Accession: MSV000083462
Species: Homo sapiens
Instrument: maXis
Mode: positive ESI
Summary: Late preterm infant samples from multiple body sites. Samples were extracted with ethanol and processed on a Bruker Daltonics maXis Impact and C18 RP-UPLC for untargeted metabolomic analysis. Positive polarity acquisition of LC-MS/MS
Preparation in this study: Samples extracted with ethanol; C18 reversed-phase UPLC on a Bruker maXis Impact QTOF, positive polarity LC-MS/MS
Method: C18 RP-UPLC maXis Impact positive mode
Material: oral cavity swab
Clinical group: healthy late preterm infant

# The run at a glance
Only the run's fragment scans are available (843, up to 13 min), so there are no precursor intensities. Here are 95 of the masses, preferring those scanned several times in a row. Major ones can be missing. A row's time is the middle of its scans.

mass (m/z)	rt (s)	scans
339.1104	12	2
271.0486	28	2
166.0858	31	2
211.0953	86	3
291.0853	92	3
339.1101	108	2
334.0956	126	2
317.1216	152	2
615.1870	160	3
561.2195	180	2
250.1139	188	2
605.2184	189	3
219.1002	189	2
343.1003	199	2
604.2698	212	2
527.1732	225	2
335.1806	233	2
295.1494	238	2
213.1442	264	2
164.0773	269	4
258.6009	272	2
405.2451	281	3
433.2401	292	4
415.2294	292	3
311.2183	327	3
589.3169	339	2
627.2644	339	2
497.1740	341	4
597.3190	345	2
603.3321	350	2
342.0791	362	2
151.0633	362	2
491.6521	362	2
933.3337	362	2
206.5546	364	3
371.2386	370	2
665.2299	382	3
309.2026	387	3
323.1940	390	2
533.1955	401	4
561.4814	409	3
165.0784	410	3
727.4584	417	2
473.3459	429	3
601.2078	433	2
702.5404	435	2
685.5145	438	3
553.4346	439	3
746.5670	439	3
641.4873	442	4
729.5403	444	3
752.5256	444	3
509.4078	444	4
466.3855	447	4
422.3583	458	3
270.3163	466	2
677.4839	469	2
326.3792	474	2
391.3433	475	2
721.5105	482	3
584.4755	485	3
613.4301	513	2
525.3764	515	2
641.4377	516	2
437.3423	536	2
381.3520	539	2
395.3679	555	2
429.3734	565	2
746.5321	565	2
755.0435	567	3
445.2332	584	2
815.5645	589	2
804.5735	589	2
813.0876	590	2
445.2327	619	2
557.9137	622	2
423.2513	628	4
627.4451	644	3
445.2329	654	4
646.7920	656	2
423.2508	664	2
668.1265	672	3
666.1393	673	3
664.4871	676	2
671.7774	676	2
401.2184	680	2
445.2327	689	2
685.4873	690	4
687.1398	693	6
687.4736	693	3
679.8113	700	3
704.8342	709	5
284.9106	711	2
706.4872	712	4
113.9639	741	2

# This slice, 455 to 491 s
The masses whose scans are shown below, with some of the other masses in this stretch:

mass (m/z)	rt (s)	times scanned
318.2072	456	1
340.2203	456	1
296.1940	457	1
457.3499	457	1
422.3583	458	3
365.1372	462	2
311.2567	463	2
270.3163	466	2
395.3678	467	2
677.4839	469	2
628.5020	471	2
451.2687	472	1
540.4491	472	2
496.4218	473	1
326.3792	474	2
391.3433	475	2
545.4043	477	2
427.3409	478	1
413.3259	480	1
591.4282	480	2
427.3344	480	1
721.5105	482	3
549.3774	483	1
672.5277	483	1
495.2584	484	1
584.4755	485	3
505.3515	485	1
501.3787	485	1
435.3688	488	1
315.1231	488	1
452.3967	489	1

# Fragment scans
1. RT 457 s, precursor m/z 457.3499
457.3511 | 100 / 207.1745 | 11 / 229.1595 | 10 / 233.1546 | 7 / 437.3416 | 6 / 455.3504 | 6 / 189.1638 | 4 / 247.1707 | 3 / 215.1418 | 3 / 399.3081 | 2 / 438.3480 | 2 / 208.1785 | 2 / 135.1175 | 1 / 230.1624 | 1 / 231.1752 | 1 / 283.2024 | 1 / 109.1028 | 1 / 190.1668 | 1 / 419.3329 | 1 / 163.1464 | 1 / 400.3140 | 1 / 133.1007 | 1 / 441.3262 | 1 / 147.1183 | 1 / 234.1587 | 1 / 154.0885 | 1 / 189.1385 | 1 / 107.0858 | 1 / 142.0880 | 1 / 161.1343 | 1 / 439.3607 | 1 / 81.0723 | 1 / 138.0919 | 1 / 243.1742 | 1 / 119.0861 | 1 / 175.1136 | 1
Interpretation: Best ion formula, uncertain: C24H50NaO6+. This ion alone may not settle the call.

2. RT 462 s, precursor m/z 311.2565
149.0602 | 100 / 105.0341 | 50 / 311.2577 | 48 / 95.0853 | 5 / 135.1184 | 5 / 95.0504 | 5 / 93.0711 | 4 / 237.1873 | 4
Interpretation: Tentative formulas, best first: C19H35O3+ 0.68. If C19H35O3+: fragments: 237.1873 C15H25O2+, 135.1184 C10H15+, 105.0341 C7H5O+, 95.0853 C7H11+, 95.0504 C6H7O+, 93.0711 C7H9+.

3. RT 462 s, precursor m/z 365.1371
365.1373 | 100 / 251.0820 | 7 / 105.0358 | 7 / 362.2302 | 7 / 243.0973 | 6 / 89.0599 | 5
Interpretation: Best ion formula, uncertain: C20H22NaO5+. A better scan would help confirm this. (p = 0.69).
Peaks:
- 243.0973 = C13H16NaO3+ loss of C7H6O2
- 365.1373 = C20H22NaO5+ (precursor)

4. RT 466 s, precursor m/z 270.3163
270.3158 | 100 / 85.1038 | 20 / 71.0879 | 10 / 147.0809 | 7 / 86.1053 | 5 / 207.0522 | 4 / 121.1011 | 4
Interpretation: The ion is C18H40N+. A better scan would help confirm this.

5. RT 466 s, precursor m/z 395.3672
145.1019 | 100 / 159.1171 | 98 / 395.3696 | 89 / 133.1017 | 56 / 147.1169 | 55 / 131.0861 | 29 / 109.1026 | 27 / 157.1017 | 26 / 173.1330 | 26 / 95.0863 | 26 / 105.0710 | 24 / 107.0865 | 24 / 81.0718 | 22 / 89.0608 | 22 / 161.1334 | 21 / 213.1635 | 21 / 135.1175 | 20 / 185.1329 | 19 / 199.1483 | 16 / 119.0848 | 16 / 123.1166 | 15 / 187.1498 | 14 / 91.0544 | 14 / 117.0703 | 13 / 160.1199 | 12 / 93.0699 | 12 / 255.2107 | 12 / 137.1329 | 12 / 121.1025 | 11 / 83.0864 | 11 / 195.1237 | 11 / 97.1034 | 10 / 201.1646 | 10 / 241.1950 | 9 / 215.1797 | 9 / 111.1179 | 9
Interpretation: Ion C29H47+, likely [M+H-2H2O]+ of C29H50O2; structure open. (p = 0.90).
Peaks:
- 83.0864 = C6H11+
- 91.0544 = C7H7+
- 93.0699 = C7H9+
- 95.0863 = C7H11+
- 105.0710 = C8H9+
- 107.0865 = C8H11+
- 109.1026 = C8H13+
- 111.1179 = C8H15+
- 117.0703 = C9H9+
- 119.0848 = C9H11+
- 121.1025 = C9H13+
- 123.1166 = C9H15+
- 131.0861 = C10H11+
- 133.1017 = C10H13+
- 135.1175 = C10H15+
- 137.1329 = C10H17+
- 145.1019 = C11H13+
- 147.1169 = C11H15+
- 157.1017 = C12H13+
- 159.1171 = C12H15+
- 161.1334 = C12H17+
- 173.1330 = C13H17+
- 185.1329 = C14H17+
- 187.1498 = C14H19+
- 199.1483 = C15H19+ loss of C14H28
- 201.1646 = C15H21+ loss of C14H26
- 213.1635 = C16H21+ loss of C13H26
- 215.1797 = C16H23+ loss of C13H24
- 241.1950 = C18H25+ loss of C11H22
- 255.2107 = C19H27+ loss of C10H20
- 395.3696 = C29H47+ (precursor)

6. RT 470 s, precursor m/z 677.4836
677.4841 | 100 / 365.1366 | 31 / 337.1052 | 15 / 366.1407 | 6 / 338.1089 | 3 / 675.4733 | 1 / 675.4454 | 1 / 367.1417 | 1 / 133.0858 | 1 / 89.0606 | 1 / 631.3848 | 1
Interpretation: Best ion formula, uncertain: C34H70NaO11+. This ion alone may not settle the call.

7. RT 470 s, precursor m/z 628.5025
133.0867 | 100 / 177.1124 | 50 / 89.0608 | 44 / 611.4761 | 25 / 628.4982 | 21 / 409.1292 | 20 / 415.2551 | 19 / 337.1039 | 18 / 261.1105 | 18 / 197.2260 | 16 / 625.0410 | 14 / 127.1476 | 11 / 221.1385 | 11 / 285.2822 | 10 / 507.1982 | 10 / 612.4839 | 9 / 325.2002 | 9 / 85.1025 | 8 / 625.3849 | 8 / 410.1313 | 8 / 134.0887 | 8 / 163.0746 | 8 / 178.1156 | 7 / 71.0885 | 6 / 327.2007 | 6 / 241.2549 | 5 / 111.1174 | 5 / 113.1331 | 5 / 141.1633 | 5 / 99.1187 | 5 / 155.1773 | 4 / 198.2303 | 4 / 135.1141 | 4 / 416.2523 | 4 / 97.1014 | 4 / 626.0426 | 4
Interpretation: Best ion formula, uncertain: C32H70NO10+. A better scan would help confirm this. (p = 0.69).
Peaks:
- 85.1025 = C6H13+
- 89.0608 = C4H9O2+
- 111.1174 = C8H15+
- 113.1331 = C8H17+
- 127.1476 = C9H19+
- 133.0867 = C6H13O3+
- 141.1633 = C10H21+
- 155.1773 = C11H23+
- 163.0746 = C10H11O2+
- 177.1124 = C8H17O4+
- 197.2260 = C14H29+
- 221.1385 = C10H21O5+
- 241.2549 = C16H33O+
- 325.2002 = C18H29O5+
- 327.2007 = C14H31O8+
- 415.2551 = C18H39O10+
- 416.2523 = C17H38NO10+
- 611.4761 = C32H67O10+ loss of NH3
- 628.4982 = C32H70NO10+ (precursor)
Chance of each structure for C32H66O10 [M+NH4]+:
- CCCCCCCCCCCCCCOCCOCCOCCOCCOCCOCCOCCOCCOCCO: 0.30
- CCCCCCCCOCCOCCOCCOCCOCCOCCOCCOCCOCCOCCCCCC: 0.04
- CCCCCCCOCCOCCOCCOCCOCCOCCOCCOCCOCCOCCCCCCC: 0.03
- not listed: 0.63

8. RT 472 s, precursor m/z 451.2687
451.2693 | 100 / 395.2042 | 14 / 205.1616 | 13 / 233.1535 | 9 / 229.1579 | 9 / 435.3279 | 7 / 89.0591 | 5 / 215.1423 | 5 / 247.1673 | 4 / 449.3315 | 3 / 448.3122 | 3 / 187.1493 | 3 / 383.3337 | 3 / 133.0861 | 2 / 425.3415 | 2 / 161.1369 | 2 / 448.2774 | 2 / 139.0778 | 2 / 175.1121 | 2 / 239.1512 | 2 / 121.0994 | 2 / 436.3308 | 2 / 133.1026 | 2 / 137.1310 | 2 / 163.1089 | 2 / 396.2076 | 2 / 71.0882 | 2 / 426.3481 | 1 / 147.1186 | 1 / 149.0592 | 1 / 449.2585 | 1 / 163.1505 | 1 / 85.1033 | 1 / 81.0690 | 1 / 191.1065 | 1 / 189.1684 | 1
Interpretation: Ion C23H40NaO7+, likely [M+Na]+ of C23H40O7; structure open. This ion alone may not settle the call. (p = 0.77).
Peaks:
- 89.0591 = C4H9O2+
- 133.0861 = C6H13O3+
- 133.1026 = C10H13+
- 149.0592 = C9H9O2+
- 163.1089 = C9H16NaO+
- 175.1121 = C12H15O+
- 187.1493 = C14H19+
- 191.1065 = C12H15O2+
- 239.1512 = C10H23O6+
- 395.2042 = C19H32NaO7+ loss of C4H8
- 451.2693 = C23H40NaO7+ (precursor)

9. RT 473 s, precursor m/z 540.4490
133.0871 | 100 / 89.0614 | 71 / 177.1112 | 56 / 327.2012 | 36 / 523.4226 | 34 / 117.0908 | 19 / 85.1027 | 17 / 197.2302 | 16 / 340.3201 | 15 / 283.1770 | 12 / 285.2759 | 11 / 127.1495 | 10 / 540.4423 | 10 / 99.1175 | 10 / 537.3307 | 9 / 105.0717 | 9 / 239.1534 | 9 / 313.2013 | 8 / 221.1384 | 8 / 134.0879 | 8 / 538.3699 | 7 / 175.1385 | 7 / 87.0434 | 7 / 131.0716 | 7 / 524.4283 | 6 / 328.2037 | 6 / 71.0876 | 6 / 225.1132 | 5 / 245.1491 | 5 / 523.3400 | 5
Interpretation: Tentatively CCCCCCCCCCCCCCOCCOCCOCCOCCOCCOCCOCCO or a related isomer (C28H58O8, [M+NH4]+). A better scan would help confirm this. (p = 0.50).
Peaks:
- 85.1027 = C6H13+
- 87.0434 = C4H7O2+
- 99.1175 = C7H15+
- 105.0717 = C8H9+
- 117.0908 = C6H13O2+
- 127.1495 = C9H19+
- 131.0716 = C6H11O3+
- 225.1132 = C12H17O4+
- 285.2759 = C18H37O2+
- 327.2012 = C14H31O8+
- 523.4226 = C28H59O8+ loss of NH3
- 540.4423 = C28H62NO8+ (precursor)

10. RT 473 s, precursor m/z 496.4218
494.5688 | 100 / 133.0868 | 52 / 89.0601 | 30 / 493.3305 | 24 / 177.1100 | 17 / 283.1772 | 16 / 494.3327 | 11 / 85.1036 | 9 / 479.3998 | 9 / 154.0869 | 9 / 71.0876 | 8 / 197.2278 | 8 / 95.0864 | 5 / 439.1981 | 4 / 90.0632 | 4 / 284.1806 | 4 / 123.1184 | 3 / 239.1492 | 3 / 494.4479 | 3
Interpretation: Best ion formula, uncertain: C26H58NO7+. A better scan would help confirm this.

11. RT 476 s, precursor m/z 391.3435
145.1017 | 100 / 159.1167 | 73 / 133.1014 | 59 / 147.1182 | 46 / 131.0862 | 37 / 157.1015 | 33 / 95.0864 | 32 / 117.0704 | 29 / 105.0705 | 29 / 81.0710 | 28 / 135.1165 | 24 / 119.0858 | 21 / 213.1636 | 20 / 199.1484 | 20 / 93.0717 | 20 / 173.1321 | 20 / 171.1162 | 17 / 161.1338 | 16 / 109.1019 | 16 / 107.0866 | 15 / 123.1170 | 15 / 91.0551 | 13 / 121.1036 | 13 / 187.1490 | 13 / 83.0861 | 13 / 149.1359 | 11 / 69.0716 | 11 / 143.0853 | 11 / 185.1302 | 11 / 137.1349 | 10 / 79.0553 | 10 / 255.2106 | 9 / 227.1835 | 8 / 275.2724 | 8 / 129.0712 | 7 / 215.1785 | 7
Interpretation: Tentative formulas, best first: C22H47O5+ 0.41. By mass alone: 109.1019 C8H13+, 107.0866 C8H11+, 95.0864 C7H11+, 83.0861 C6H11+, 81.0710 C6H9+, 79.0553 C6H7+, 69.0716 C5H9+.

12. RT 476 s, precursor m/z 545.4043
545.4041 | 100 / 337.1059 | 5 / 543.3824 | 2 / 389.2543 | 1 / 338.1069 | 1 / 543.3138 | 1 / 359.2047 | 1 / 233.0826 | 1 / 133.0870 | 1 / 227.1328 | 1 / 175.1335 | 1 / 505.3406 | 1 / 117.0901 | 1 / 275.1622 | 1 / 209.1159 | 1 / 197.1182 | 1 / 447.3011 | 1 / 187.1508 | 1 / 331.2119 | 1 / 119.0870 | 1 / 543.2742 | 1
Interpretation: Appears at about the same time as scan 9, and the two masses fit one molecule, C28H58O8, as [M+NH4]+ there and [M+Na]+ here. The ion is then C28H58NaO8+.

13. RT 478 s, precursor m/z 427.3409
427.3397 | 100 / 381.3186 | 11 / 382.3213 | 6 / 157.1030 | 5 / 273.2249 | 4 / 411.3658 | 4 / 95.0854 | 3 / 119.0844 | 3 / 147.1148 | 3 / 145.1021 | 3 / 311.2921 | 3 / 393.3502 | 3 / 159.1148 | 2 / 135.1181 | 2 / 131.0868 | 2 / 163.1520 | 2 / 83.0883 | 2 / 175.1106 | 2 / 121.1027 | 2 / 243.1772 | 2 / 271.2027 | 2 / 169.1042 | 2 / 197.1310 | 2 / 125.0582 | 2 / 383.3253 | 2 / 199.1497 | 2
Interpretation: Precursor loses H2S to 393.3502, CH3NO to 382.3213. By mass alone: 135.1181 C10H15+, 121.1027 C9H13+.

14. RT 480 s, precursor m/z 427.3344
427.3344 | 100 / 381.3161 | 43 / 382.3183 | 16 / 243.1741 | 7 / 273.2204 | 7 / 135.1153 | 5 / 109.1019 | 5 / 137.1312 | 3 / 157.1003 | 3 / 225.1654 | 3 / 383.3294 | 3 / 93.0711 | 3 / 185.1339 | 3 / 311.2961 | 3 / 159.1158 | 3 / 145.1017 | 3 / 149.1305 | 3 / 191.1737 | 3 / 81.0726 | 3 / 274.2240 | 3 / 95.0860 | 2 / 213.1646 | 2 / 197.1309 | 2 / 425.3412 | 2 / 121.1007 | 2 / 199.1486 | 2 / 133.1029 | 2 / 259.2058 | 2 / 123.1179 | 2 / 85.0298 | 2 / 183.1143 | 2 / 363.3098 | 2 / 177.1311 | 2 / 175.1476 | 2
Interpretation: Tentative formulas, best first: C27H43N2O2+ 0.16. By mass alone: 109.1019 C8H13+, 95.0860 C7H11+, 93.0711 C7H9+.

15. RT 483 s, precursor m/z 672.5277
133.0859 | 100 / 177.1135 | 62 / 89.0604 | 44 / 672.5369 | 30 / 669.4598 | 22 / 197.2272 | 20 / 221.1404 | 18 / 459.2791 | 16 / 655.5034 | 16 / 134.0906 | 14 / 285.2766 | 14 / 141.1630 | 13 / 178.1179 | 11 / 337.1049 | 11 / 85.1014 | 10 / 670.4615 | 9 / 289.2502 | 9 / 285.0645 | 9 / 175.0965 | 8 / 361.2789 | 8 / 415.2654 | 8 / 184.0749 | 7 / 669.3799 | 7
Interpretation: Ion C34H74NO11+, likely [M+NH4]+ of C34H70O11; structure open. (p = 0.70).
Peaks:
- 85.1014 = C6H13+
- 89.0604 = C4H9O2+
- 133.0859 = C6H13O3+
- 141.1630 = C10H21+
- 175.0965 = C8H15O4+
- 177.1135 = C8H17O4+
- 184.0749 = C12H10NO+
- 197.2272 = C14H29+
- 285.2766 = C18H37O2+
- 289.2502 = C20H33O+
- 459.2791 = C20H43O11+
- 655.5034 = C34H71O11+ loss of NH3
Chance of each structure for C34H70O11 [M+NH4]+:
- CCCCCCCCCCCCCCOCCOCCOCCOCCOCCOCCOCCOCCOCCOCCO: 0.29
- CCCCCCCCOCCOCCOCCOCCOCCOCCOCCOCCOCCOCCOCCCCCC: 0.03
- not listed: 0.68

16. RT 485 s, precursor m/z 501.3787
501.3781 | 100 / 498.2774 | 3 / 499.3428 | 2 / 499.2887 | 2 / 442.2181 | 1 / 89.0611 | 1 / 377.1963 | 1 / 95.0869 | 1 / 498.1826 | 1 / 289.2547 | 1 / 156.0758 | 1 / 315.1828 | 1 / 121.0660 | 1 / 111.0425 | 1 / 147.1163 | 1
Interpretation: Best ion formula, uncertain: C26H54NaO7+. This ion alone may not settle the call.

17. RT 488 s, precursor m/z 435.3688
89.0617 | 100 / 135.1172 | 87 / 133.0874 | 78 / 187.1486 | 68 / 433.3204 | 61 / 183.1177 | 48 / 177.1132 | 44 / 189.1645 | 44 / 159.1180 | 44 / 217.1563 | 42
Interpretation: Best ion formula, uncertain: C24H51O6+. This ion alone may not settle the call. (p = 0.62).
Peaks:
- 135.1172 = C10H15+
- 159.1180 = C12H15+
- 187.1486 = C14H19+
- 189.1645 = C14H21+
- 217.1563 = C15H21O+

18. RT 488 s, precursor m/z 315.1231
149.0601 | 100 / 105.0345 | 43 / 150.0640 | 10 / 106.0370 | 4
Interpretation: Likely Diethylene glycol dibenzoate, O=C(OCCOCCOC(=O)c1ccccc1)c1ccccc1 or a close isomer (C18H18O5, [M+H]+). (p = 0.89).
Peaks:
- 105.0345 = C7H5O+
- 149.0601 = C9H9O2+ loss of C9H10O3
Chance of each structure for C18H18O5 [M+H]+:
- Diethylene glycol dibenzoate, O=C(OCCOCCOC(=O)c1ccccc1)c1ccccc1: 0.42
- not listed: 0.58

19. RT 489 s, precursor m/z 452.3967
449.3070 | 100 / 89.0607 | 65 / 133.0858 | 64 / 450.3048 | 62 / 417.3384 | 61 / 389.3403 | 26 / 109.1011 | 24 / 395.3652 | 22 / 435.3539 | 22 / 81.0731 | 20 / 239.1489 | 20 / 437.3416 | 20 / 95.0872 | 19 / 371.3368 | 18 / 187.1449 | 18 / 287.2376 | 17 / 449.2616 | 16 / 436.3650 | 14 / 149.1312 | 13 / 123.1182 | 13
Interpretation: The ion is C24H54NO6+. A better scan would help confirm this. Some main peaks are unassigned, so the spectrum may be mixed.

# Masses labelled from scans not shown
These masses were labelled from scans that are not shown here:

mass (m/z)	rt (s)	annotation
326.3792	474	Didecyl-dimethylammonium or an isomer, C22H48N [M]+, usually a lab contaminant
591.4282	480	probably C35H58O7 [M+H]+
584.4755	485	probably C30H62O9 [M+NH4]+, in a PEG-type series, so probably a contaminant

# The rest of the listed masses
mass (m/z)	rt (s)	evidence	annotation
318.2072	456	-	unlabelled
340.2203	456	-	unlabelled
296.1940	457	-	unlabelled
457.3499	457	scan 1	tentatively C24H50NaO6+
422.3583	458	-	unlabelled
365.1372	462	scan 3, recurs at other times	tentatively C20H22NaO5+ (perhaps background, or a peak's tail)
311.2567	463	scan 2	unlabelled
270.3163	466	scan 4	probably C18H40N+
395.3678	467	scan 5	probably C29H50O2 [M+H-2H2O]+
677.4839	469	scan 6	tentatively C34H70NaO11+
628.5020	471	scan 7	tentatively C32H70NO10+, in a PEG-type series, so probably a contaminant
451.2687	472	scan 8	probably C23H40O7 [M+Na]+
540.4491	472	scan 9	tentatively CCCCCCCCCCCCCCOCCOCCOCCOCCOCCOCCOCCO or an isomer, C28H58O8 [M+NH4]+, usually a lab contaminant
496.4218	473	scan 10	tentatively C26H58NO7+, in a PEG-type series, so probably a contaminant
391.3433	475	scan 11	unlabelled
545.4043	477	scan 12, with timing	probably [M+Na]+ of the molecule that gives 540.4491 (tentatively CCCCCCCCCCCCCCOCCOCCOCCOCCOCCOCCOCCO or an isomer), usually a lab contaminant
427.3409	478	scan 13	unlabelled
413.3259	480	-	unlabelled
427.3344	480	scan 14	unlabelled
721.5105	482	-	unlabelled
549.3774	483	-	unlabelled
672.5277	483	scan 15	probably C34H70O11 [M+NH4]+, in a PEG-type series, so probably a contaminant
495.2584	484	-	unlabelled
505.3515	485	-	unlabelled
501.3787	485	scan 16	tentatively C26H54NaO7+
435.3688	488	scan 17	tentatively C24H51O6+
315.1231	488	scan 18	likely Diethylene glycol dibenzoate or an isomer, C18H18O5 [M+H]+, usually a lab contaminant
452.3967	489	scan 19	probably C24H54NO6+ (the spectrum may be mixed), in a PEG-type series, so probably a contaminant

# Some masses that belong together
- At 472 s, 2 masses probably come from one molecule, tentatively CCCCCCCCCCCCCCOCCOCCOCCOCCOCCOCCOCCO or an isomer (C28H58O8), usually a lab contaminant: 540.4491 [M+NH4]+ and 545.4043 [M+Na]+.